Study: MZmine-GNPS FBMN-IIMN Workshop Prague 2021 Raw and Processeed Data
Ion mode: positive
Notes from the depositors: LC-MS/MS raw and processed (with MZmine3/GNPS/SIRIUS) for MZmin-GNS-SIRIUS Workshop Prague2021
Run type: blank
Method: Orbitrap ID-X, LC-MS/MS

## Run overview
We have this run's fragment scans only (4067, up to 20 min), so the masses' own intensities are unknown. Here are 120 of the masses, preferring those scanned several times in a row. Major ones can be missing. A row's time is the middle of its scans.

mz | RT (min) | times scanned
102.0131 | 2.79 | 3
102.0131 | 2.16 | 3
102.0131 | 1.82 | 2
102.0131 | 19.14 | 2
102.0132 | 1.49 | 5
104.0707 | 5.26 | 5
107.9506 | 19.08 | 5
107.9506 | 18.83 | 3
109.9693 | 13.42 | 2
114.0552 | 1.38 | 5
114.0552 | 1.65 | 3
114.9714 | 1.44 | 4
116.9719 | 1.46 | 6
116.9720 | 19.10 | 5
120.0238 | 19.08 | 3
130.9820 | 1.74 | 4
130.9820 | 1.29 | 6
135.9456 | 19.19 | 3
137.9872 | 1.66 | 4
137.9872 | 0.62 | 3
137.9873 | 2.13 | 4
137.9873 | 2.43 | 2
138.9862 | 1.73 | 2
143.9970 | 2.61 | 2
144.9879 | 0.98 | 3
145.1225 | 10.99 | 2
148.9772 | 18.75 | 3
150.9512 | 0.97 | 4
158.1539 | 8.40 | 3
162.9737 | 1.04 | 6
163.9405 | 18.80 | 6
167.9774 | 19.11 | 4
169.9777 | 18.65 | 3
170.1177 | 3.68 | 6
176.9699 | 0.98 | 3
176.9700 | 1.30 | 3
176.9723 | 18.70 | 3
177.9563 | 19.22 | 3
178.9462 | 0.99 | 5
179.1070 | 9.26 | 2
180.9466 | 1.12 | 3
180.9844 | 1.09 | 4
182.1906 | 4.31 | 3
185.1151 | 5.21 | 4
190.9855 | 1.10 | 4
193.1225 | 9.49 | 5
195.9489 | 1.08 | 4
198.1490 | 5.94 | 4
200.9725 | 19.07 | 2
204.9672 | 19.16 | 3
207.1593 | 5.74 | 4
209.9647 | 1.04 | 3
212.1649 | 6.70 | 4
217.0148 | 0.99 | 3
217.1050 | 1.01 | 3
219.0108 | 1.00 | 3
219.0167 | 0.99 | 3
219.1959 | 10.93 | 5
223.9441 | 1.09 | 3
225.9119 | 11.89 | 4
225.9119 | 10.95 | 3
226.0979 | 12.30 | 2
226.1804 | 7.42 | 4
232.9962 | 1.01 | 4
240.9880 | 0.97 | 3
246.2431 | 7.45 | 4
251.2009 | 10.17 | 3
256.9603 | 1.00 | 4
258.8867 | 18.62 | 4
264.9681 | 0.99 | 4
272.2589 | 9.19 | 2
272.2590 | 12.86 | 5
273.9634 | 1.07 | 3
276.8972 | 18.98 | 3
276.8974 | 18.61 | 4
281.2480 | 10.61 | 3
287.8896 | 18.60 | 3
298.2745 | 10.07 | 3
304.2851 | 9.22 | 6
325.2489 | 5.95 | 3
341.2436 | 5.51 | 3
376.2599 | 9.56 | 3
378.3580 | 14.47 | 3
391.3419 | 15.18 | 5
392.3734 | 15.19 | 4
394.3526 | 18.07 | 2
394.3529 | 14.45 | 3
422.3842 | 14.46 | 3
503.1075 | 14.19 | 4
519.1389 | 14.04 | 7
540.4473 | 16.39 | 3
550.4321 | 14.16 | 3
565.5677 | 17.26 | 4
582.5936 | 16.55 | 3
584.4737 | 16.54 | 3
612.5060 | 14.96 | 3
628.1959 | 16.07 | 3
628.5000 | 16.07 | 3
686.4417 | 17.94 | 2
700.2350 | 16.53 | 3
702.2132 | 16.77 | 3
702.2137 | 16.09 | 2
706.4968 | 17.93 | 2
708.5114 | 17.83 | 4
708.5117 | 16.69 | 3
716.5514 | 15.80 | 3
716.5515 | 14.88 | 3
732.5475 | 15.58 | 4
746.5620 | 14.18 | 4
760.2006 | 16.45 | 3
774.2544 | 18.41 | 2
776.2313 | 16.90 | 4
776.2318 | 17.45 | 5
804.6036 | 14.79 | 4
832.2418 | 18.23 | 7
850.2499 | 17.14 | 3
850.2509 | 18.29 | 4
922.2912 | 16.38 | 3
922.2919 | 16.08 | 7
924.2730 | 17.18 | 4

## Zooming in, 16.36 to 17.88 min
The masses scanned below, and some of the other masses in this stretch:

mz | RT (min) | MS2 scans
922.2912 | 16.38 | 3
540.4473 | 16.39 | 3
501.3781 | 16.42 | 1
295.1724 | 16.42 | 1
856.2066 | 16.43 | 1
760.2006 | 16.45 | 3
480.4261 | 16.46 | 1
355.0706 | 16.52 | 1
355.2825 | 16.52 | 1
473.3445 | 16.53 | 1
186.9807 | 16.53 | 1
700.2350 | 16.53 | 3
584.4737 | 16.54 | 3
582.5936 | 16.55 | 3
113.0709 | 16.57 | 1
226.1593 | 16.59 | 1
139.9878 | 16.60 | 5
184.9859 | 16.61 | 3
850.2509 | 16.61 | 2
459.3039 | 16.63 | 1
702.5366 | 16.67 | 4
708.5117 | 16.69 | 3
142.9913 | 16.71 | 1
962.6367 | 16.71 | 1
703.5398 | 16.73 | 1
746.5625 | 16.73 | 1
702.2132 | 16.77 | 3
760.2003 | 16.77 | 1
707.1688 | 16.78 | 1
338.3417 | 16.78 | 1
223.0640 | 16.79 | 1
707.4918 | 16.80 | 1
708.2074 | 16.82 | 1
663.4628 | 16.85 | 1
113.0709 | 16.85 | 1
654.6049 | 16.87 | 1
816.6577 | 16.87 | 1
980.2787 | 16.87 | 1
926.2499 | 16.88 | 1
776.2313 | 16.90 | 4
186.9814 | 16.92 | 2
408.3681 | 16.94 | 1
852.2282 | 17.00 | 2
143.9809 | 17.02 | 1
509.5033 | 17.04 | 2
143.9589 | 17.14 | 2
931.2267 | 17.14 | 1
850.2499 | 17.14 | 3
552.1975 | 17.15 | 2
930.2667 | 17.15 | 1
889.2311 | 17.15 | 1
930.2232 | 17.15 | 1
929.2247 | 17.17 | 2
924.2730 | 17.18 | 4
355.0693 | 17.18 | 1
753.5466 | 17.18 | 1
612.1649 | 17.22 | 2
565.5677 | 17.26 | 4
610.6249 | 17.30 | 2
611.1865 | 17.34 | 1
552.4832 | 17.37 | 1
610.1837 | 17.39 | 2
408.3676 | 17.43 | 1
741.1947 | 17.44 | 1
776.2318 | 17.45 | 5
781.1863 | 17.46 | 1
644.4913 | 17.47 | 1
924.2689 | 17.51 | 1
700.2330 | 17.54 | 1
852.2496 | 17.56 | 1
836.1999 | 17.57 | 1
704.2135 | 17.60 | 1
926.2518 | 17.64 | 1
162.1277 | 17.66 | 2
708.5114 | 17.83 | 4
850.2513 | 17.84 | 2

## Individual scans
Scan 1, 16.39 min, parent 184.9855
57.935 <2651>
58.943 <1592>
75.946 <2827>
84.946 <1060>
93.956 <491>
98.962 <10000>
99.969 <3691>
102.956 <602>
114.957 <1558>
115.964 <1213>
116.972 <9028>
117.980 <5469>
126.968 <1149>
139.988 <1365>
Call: Likely inorganic or metal-containing ion. (p = 0.80)

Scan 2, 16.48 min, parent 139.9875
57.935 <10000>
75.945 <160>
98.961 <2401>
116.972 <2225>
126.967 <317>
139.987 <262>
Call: Likely inorganic or metal-containing ion. (p = 0.80)

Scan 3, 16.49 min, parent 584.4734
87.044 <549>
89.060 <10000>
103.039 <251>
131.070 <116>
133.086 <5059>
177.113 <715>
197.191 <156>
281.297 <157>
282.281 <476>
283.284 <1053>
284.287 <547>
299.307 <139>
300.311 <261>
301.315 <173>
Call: [M+NH4]+ of C30H62O9; a weak lead is CCCCCCCCCCCCCCOCCOCCOCCOCCOCCOCCOCCOCCO or something close to it. (p = 0.58). Class: Organooxygen compounds.
Peak formulas, by exact mass:
  87.044 = C4H7O2+
  89.060 = C4H9O2+
  133.086 = C6H13O3+

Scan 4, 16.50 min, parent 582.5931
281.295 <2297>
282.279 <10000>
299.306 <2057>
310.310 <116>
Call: Tentative composition C36H76N3O2+. (p = 0.51).
Peak formulas, by exact mass:
  281.295 = C18H37N2+
  282.279 = C18H36NO+
  299.306 = C18H39N2O+
Structure candidates for C36H72N2O2 [M+NH4]+, most likely first:
  N-[2-(hexadecanoylamino)ethyl]octadecanamide, CCCCCCCCCCCCCCCCCC(=O)NCCNC(=O)CCCCCCCCCCCCCCC 43%
  other 57%

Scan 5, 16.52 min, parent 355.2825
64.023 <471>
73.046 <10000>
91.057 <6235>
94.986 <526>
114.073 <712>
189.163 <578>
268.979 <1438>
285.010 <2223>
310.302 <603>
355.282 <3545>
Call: Likely siloxane background ion. (p = 0.95)

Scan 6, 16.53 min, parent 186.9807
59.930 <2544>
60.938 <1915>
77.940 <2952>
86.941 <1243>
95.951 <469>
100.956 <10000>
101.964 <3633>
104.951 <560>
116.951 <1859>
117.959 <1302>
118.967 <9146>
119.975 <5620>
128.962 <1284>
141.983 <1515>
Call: Likely inorganic or metal-containing ion. (p = 0.80)

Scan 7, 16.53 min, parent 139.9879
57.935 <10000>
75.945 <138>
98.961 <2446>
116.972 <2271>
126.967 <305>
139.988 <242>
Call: Likely inorganic or metal-containing ion. (p = 0.80)

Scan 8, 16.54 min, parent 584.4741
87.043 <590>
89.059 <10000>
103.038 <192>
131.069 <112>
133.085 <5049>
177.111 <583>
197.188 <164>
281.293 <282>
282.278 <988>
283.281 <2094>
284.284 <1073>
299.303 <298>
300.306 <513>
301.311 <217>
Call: [M+NH4]+ of C30H62O9; a weak lead is CCCCCCCCCCCCCCOCCOCCOCCOCCOCCOCCOCCOCCO or something close to it. (p = 0.58). Class: Organooxygen compounds.
Peak formulas, by exact mass:
  87.043 = C4H7O2+
  89.059 = C4H9O2+
  133.085 = C6H13O3+
  177.111 = C8H17O4+
  282.278 = C18H36NO+

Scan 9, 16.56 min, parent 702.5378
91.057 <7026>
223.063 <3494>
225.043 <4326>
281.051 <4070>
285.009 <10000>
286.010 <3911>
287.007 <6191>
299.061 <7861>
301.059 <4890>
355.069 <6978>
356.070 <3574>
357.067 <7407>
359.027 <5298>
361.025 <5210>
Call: Unknown.

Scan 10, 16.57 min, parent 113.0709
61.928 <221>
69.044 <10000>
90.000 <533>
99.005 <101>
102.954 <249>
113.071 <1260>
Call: [M+H]+ of C5H8N2O; a weak lead is OCCn1ccnc1 or something close to it. (p = 0.51).
Peak formulas, by exact mass:
  69.044 = C3H5N2+ (C2H4O lost)
  113.071 = C5H9N2O+ (precursor)
Structure candidates for C5H8N2O [M+H]+, most likely first:
  OCCn1ccnc1 36%
  other 64%

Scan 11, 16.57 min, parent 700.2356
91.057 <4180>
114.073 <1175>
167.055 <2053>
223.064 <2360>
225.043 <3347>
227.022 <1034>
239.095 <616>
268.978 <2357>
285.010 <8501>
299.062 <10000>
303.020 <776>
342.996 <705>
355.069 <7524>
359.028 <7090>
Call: Likely siloxane background ion. (p = 0.95)

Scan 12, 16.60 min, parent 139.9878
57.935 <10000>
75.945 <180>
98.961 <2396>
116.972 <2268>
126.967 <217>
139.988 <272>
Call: Likely inorganic or metal-containing ion. (p = 0.80)

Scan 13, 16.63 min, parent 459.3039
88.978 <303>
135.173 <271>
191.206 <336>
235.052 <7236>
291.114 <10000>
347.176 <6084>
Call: Ion C28H44O3P+, likely [M+H]+ of C28H43O3P; structure open. (p = 0.89).
Peak formulas, by exact mass:
  235.052 = C12H12O3P+
  291.114 = C16H20O3P+ (C12H24 lost)
  347.176 = C20H28O3P+ (C8H16 lost)
Structure candidates for C28H43O3P [M+H]+, most likely first:
  bis(2,4-ditert-butylphenyl) hydrogen phosphite, CC(C)(C)c1ccc(OP(O)Oc2ccc(C(C)(C)C)cc2C(C)(C)C)c(C(C)(C)C)c1 49%
  bis(3,5-ditert-butylphenyl) hydrogen phosphite, CC(C)(C)c1cc(OP(O)Oc2cc(C(C)(C)C)cc(C(C)(C)C)c2)cc(C(C)(C)C)c1 3%
  bis(3,4-ditert-butylphenyl) hydrogen phosphite, CC(C)(C)c1ccc(OP(O)Oc2ccc(C(C)(C)C)c(C(C)(C)C)c2)cc1C(C)(C)C 3%
  other 45%

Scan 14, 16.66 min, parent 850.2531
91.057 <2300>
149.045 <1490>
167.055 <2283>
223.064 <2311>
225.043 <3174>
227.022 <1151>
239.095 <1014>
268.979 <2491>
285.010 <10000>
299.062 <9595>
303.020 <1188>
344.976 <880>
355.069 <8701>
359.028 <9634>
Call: Likely siloxane background ion. (p = 0.95)

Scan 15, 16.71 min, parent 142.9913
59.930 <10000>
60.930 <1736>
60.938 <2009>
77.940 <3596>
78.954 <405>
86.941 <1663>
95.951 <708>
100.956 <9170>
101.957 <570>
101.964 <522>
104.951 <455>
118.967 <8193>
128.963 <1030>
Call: Likely inorganic or metal-containing ion. (p = 0.80)

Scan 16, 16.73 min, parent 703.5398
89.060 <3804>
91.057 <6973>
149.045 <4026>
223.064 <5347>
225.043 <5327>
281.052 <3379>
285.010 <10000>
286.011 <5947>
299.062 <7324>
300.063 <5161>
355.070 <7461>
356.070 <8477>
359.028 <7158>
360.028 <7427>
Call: No confident match or formula.

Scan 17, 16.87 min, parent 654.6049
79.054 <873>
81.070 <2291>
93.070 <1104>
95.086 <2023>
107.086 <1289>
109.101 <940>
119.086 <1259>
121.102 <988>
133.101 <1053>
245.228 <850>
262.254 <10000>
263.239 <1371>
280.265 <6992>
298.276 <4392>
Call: The ion is C40H80NO5+.

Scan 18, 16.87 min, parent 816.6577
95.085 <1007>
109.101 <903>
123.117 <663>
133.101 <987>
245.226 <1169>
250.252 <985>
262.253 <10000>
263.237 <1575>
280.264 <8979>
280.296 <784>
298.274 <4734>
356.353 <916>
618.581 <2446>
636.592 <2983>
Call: Likely the lipid HexCer 40:1;O4 (C46H89NO10, [M+H]+). (p = 0.90).
Peak formulas, by exact mass:
  95.085 = C7H11+
  109.101 = C8H13+
  123.117 = C9H15+
  133.101 = C10H13+
  245.226 = C18H29+
  250.252 = C17H32N+
  262.253 = C18H32N+
  263.237 = C18H31O+
  280.264 = C18H34NO+
  298.274 = C18H36NO2+
  618.581 = C40H76NO3+ (C6H14O7 lost)
  636.592 = C40H78NO4+ (C6H12O6 lost)

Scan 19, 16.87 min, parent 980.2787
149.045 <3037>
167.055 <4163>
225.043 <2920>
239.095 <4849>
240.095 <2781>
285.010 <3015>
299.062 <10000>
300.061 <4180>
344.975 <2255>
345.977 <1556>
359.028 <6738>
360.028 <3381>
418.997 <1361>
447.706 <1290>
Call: Likely siloxane background ion. (p = 0.95)

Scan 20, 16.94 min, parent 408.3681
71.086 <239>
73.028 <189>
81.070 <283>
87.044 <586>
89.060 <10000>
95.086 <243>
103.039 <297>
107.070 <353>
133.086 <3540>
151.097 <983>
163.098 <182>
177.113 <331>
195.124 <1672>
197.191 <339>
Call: Ion C22H50NO5+, likely [M+NH4]+ of C22H46O5; structure open. (p = 0.94).
Peak formulas, by exact mass:
  87.044 = C4H7O2+
Structure candidates for C22H46O5 [M+NH4]+, most likely first:
  2-[2-[2-(2-tetradecoxyethoxy)ethoxy]ethoxy]ethanol, CCCCCCCCCCCCCCOCCOCCOCCOCCO 58%
  other 42%

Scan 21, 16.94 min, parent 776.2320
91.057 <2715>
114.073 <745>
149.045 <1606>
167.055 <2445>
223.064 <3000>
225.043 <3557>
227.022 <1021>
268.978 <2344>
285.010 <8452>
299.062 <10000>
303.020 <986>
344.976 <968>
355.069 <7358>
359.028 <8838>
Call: Likely siloxane background ion. (p = 0.95)

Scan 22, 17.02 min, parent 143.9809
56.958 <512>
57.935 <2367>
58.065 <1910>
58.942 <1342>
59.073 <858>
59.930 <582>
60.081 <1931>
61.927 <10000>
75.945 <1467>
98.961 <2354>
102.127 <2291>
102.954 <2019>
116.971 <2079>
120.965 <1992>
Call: Likely inorganic or metal-containing ion. (p = 0.80)

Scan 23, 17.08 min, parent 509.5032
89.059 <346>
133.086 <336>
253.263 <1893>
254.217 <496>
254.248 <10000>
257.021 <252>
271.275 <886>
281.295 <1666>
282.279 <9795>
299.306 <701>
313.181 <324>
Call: Ion C32H65N2O2+, likely [M+H]+ of C32H64N2O2; structure open. (p = 0.91). Class: Fatty Acyls.
Peak formulas, by exact mass:
  253.263 = C16H33N2+
  254.248 = C16H32NO+
  271.275 = C16H35N2O+
  281.295 = C18H37N2+
  282.279 = C18H36NO+
Structure candidates for C32H64N2O2 [M+H]+, most likely first:
  N-[2-(tetradecanoylamino)ethyl]hexadecanamide, CCCCCCCCCCCCCCCC(=O)NCCNC(=O)CCCCCCCCCCCCC 50%
  other 50%

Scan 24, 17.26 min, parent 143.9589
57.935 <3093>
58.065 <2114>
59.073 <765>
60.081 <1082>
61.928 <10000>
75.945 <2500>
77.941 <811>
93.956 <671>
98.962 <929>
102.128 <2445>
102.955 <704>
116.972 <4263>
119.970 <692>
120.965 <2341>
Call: Likely inorganic or metal-containing ion. (p = 0.80)

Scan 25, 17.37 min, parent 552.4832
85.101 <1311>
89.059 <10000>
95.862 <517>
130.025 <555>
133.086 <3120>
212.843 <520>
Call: [M+NH4]+ of C30H62O7; a weak lead is CCCCCCCCCCCCCCCCCCOCCOCCOCCOCCOCCOCCO or something close to it. (p = 0.53).
Peak formulas, by exact mass:
  85.101 = C6H13+

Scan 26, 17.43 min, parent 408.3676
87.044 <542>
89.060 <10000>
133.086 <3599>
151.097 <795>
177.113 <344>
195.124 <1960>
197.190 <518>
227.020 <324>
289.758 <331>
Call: Unknown.

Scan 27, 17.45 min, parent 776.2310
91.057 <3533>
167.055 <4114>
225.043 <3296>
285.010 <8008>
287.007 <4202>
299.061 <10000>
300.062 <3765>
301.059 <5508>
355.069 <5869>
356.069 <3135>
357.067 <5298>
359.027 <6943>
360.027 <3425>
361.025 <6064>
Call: Likely siloxane background ion. This scan alone may not settle the call. (p = 0.93)

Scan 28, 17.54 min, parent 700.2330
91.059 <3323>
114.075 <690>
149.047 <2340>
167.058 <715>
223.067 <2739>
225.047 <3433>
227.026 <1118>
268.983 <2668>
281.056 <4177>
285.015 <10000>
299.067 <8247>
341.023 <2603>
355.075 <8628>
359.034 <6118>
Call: Ranked ion formulas (unconfirmed): C35H40FNO11P+ 0.81. Top candidate: [M+H]+ of C35H39FNO11P. If C35H40FNO11P+: fragment formulas: 285.015 C11H10O7P+, 281.056 C13H14O5P+, 268.983 C10H6O7P+.

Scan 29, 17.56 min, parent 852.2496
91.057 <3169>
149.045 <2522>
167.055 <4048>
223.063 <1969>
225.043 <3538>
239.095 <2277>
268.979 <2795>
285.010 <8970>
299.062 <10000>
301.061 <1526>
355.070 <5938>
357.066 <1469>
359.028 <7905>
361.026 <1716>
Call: Likely siloxane background ion. (p = 0.95)

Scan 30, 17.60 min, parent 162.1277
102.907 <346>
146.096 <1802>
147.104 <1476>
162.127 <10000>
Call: The ion is C11H16N+. (p = 1.00).
Peak formulas, by exact mass:
  146.096 = C10H12N+ (CH4 lost)
  147.104 = C10H13N+•
  162.127 = C11H16N+ (precursor)

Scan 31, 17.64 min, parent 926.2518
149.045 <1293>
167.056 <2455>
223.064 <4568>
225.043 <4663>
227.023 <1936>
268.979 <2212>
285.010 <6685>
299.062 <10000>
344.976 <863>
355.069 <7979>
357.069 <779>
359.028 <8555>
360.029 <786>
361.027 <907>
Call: Likely siloxane background ion. (p = 0.95)

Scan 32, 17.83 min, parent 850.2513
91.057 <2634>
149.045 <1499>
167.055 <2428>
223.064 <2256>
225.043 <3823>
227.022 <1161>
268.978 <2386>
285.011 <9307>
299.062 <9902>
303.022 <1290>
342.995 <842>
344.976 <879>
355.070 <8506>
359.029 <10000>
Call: Likely siloxane background ion. (p = 0.95)

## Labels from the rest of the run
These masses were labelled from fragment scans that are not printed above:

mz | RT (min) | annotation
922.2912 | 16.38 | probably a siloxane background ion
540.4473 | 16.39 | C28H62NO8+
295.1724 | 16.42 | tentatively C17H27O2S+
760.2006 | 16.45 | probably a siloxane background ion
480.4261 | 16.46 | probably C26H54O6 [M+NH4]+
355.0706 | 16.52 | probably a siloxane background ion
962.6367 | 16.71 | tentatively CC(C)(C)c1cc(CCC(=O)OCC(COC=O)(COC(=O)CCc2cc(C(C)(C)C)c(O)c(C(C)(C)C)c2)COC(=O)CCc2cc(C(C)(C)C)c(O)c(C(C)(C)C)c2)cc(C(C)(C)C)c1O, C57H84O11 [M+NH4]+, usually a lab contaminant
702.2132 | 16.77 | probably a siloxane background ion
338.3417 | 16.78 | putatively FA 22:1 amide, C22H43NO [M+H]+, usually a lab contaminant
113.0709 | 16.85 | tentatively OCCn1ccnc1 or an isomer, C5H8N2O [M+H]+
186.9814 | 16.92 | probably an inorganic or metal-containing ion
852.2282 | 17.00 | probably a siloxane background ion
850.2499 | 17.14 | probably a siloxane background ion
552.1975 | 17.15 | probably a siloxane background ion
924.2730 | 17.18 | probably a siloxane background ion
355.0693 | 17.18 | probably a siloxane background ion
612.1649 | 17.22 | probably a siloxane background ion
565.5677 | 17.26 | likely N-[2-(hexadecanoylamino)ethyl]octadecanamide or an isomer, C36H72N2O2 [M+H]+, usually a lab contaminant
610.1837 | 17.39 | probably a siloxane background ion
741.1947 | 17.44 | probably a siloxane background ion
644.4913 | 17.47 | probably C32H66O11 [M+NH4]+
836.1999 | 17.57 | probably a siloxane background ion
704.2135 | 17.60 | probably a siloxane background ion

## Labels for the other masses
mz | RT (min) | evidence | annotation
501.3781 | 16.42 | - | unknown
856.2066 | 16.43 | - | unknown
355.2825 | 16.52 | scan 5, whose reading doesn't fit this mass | unknown
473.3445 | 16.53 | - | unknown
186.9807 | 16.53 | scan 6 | probably an inorganic or metal-containing ion
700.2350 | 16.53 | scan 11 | probably a siloxane background ion
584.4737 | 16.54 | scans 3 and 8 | tentatively CCCCCCCCCCCCCCOCCOCCOCCOCCOCCOCCOCCOCCO or an isomer, C30H62O9 [M+NH4]+, usually a lab contaminant
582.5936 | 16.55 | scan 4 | tentatively C36H76N3O2+
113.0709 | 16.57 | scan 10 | tentatively OCCn1ccnc1 or an isomer, C5H8N2O [M+H]+
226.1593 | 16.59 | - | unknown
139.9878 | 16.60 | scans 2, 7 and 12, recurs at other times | probably an inorganic or metal-containing ion (perhaps background, or a peak's tail)
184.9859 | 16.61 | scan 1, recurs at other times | probably an inorganic or metal-containing ion (perhaps background, or a peak's tail)
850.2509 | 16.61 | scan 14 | probably a siloxane background ion
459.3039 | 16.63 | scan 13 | probably C28H43O3P [M+H]+
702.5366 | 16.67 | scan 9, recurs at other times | unknown (perhaps background, or a peak's tail)
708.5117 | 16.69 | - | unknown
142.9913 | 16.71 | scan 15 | probably an inorganic or metal-containing ion
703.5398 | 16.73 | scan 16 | unknown
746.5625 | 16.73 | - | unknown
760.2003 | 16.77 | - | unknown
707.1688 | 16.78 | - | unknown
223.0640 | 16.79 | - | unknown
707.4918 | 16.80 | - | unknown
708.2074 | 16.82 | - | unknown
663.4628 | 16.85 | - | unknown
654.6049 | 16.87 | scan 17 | probably C40H80NO5+
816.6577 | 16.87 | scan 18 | likely HexCer 40:1;O4, C46H89NO10 [M+H]+
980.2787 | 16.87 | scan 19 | probably a siloxane background ion
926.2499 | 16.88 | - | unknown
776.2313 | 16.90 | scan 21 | probably a siloxane background ion
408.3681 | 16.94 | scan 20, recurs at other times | probably C22H46O5 [M+NH4]+ (perhaps background, or a peak's tail)
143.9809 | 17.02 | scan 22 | probably an inorganic or metal-containing ion
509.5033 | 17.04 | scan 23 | probably C32H64N2O2 [M+H]+
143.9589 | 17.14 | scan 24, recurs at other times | probably an inorganic or metal-containing ion (perhaps background, or a peak's tail)
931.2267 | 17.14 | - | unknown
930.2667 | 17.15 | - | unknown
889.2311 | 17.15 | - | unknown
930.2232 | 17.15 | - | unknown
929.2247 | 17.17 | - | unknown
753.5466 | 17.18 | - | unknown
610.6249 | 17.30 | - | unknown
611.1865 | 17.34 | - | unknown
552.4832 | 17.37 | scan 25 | tentatively CCCCCCCCCCCCCCCCCCOCCOCCOCCOCCOCCOCCO or an isomer, C30H62O7 [M+NH4]+, usually a lab contaminant
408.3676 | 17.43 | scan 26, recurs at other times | unknown (perhaps background, or a peak's tail)
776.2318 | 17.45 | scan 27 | probably a siloxane background ion
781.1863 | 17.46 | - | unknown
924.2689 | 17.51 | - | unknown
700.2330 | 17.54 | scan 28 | unknown
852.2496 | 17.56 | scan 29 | probably a siloxane background ion
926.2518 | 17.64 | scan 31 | probably a siloxane background ion
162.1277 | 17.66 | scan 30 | C11H16N+
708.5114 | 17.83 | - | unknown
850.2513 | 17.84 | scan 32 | probably a siloxane background ion